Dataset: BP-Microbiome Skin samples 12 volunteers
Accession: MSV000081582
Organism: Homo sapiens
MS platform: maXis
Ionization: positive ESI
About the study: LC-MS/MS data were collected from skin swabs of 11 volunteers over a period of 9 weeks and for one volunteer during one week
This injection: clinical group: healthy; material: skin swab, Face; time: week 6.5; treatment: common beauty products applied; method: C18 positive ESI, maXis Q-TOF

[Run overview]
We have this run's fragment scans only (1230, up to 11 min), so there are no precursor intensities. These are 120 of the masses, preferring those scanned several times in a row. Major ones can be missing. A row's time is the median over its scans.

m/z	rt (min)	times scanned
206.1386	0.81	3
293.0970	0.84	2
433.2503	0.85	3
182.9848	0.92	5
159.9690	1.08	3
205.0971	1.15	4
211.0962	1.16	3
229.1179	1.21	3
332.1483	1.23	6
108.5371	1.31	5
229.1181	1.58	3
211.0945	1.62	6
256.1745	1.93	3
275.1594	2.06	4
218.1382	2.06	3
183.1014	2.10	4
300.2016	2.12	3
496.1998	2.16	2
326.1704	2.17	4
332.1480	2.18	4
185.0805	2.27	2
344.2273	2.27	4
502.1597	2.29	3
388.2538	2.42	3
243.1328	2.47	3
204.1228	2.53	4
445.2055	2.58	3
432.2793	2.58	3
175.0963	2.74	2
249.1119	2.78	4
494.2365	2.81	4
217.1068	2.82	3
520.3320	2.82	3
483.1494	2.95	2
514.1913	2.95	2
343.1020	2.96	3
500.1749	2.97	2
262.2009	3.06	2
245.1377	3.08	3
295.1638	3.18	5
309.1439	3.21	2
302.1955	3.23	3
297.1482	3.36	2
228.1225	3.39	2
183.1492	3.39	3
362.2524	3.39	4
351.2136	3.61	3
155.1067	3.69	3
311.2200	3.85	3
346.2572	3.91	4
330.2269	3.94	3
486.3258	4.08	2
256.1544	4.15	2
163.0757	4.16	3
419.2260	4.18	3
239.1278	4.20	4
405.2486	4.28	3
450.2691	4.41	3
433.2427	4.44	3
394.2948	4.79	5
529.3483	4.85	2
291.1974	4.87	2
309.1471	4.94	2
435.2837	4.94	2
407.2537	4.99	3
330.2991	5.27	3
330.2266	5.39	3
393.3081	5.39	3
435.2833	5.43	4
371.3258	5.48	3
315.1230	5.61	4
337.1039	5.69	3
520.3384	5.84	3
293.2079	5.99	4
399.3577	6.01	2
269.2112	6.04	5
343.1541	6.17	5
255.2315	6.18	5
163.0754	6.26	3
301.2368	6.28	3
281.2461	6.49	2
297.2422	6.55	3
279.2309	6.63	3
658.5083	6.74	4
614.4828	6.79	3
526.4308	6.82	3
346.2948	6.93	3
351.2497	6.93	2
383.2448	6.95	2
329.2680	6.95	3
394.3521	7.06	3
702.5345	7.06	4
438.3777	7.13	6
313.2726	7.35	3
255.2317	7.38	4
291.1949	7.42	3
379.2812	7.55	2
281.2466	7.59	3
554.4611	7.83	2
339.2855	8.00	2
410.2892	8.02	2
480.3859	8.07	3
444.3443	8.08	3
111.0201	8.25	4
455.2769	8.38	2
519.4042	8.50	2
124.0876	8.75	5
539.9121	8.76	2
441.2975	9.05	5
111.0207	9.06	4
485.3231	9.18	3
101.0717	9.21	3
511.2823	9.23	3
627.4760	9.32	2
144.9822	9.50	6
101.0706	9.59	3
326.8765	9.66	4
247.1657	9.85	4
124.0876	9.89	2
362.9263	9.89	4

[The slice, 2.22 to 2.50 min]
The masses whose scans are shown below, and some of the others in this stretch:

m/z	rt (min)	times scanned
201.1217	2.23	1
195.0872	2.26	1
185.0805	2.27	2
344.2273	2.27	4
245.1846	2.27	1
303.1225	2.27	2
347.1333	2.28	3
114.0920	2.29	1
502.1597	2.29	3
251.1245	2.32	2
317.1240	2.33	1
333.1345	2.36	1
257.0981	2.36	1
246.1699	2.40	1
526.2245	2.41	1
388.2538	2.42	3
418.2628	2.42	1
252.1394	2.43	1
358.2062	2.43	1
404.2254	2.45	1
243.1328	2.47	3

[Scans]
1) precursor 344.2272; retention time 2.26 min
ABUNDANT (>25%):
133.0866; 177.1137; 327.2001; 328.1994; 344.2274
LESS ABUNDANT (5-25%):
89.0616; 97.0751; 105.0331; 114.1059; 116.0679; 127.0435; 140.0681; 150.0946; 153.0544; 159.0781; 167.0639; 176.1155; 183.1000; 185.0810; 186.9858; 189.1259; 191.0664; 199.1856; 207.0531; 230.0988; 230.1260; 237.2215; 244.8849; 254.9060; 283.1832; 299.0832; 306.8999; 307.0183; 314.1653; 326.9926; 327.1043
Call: The ion is C14H34NO8+. This scan alone may not settle the call.

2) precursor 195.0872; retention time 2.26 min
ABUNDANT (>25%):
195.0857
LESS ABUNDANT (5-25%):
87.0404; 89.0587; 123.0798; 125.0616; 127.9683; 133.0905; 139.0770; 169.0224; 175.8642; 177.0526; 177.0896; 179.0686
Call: Tentative composition C7H15O6+. This scan alone may not settle the call. Some main peaks are unassigned, so the spectrum may be mixed.

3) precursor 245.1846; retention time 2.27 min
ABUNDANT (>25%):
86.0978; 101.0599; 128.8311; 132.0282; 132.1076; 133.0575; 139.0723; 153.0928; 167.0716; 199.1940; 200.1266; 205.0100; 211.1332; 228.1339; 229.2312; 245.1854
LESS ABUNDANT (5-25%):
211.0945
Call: Tentative composition C12H25N2O3+. This scan alone may not settle the call. Some main peaks are unassigned, so the spectrum may be mixed.

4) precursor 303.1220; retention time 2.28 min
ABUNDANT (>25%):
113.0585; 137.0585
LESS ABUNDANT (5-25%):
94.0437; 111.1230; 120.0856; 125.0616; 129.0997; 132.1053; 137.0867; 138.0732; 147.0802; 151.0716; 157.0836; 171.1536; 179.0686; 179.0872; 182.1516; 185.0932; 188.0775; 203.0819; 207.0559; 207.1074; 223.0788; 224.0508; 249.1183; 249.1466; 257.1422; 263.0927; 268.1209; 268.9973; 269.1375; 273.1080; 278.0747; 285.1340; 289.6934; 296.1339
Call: Tentative composition C17H19O5+. This scan alone may not settle the call. Some main peaks are unassigned, so the spectrum may be mixed.

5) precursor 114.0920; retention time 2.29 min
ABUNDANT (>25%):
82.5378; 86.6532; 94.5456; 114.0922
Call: The ion is C6H12NO+. This scan alone may not settle the call.

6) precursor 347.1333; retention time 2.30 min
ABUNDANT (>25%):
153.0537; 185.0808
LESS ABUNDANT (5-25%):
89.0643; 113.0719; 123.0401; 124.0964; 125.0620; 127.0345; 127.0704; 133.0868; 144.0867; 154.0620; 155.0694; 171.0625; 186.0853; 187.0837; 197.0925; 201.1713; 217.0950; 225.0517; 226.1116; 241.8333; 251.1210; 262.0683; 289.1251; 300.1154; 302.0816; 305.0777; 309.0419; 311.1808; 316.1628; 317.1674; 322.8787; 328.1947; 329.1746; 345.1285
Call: Ion C15H23O9+, likely [M+H]+ of C15H22O9; structure open. Some main peaks are unassigned, so the spectrum may be mixed.

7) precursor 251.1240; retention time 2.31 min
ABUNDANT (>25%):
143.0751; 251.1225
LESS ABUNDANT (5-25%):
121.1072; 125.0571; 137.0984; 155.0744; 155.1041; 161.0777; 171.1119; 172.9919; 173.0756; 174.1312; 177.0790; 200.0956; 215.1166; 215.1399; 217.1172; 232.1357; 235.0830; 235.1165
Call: Tentative composition C12H20NaO4+. This scan alone may not settle the call. Some main peaks are unassigned, so the spectrum may be mixed.

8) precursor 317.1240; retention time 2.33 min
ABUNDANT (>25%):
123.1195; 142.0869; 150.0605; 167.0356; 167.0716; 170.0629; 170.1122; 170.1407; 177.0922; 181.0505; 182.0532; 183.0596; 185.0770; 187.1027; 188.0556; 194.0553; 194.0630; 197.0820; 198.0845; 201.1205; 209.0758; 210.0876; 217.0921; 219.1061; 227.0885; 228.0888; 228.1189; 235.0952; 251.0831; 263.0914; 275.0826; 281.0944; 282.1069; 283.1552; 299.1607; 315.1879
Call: Tentative composition C14H21O8+. This scan alone may not settle the call. Some main peaks are unassigned, so the spectrum may be mixed.

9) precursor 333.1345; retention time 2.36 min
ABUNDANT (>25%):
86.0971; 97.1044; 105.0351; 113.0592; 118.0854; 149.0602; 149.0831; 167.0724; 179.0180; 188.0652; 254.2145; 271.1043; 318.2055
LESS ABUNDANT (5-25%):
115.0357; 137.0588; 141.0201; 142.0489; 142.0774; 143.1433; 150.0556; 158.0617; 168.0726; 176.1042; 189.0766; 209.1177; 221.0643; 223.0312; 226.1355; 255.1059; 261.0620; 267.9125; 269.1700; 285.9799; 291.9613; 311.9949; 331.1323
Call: The ion at 167.0724 would be the monomer if this is a proton-bound dimer. Low-mass fragments fit 118.0854 C5H12NO2+, 86.0971 C5H12N+. Often a marker: 86.0971 (leucine or isoleucine immonium); isomers are possible.

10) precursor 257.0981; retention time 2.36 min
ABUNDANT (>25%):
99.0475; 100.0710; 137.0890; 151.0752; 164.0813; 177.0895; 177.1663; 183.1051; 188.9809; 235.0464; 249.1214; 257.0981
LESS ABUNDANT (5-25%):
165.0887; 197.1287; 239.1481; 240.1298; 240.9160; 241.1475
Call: Tentative composition C10H18NaO6+. This ion alone may not settle the call. Some main peaks are unassigned, so the spectrum may be mixed.

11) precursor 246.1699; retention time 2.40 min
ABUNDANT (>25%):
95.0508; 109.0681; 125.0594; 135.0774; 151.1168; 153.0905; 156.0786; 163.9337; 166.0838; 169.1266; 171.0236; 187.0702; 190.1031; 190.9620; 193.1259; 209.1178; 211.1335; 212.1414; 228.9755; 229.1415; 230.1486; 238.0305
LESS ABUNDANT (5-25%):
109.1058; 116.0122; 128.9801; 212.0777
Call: Tentative composition C12H24NO4+. Some main peaks are unassigned, so the spectrum may be mixed.

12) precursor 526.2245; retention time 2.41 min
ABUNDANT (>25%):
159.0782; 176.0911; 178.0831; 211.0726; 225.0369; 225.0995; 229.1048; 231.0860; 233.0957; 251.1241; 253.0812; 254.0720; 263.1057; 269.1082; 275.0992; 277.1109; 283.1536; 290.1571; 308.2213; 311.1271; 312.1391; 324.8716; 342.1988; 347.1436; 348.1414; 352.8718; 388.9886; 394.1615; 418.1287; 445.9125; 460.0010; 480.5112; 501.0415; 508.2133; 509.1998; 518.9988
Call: Precursor loses NH3 to 509.1998, H2O to 508.2133.

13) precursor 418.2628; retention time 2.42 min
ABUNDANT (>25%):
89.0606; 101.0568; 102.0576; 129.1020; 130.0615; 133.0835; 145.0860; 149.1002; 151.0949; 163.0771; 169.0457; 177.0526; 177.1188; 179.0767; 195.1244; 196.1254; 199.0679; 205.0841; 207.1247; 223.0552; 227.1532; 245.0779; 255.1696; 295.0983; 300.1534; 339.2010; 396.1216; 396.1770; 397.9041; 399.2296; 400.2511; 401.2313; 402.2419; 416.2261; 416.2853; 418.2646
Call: Tentative composition C21H40NO5S+. The call may need more than this one scan.

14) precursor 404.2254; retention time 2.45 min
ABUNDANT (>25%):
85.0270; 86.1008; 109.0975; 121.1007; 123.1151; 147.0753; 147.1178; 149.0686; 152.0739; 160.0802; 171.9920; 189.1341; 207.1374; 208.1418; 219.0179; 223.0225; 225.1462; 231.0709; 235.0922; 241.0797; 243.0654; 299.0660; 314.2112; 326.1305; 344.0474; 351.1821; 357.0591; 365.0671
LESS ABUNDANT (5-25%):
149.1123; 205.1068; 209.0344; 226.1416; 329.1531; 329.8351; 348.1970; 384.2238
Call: Tentative composition C19H34NO8+. This scan alone may not settle the call. Some main peaks are unassigned, so the spectrum may be mixed.

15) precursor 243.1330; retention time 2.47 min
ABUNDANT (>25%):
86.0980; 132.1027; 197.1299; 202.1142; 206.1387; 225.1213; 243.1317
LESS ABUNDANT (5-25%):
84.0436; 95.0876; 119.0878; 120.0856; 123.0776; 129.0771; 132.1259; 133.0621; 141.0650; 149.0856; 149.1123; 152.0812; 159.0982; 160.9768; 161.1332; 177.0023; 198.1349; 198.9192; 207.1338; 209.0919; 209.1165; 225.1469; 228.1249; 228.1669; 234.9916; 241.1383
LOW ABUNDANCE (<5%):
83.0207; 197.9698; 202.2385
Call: The ion is C11H19N2O4+. This scan alone may not settle the call.

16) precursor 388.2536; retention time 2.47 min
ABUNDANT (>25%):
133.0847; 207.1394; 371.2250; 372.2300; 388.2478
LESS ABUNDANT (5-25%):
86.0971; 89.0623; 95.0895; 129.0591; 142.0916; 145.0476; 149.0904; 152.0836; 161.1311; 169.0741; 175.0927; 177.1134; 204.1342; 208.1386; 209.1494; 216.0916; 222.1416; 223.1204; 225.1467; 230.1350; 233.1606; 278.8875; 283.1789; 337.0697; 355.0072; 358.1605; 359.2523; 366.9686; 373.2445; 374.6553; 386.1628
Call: Tentative composition C16H38NO9+. This scan alone may not settle the call.

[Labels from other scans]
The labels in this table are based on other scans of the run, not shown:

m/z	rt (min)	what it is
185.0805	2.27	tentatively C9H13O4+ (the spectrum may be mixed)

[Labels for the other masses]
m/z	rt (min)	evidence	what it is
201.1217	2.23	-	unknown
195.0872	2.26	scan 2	tentatively C7H15O6+ (the spectrum may be mixed)
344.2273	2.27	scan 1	probably C14H34NO8+, in a PEG-type series, so probably a contaminant
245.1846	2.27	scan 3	tentatively C12H25N2O3+ (the spectrum may be mixed)
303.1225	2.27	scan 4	tentatively C17H19O5+ (the spectrum may be mixed)
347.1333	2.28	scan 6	probably C15H22O9 [M+H]+ (the spectrum may be mixed)
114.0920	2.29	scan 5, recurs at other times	probably C6H12NO+ (perhaps background, or a peak's tail)
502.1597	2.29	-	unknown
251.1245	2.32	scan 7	tentatively C12H20NaO4+ (the spectrum may be mixed)
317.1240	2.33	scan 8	tentatively C14H21O8+ (the spectrum may be mixed)
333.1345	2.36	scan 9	unknown
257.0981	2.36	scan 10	tentatively C10H18NaO6+ (the spectrum may be mixed)
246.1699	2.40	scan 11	tentatively C12H24NO4+ (the spectrum may be mixed)
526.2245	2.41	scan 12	unknown
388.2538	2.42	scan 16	tentatively C16H38NO9+, in a PEG-type series, so probably a contaminant
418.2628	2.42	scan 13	tentatively C21H40NO5S+
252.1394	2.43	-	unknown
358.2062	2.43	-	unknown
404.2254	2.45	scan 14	tentatively C19H34NO8+ (the spectrum may be mixed)
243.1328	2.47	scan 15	probably C11H19N2O4+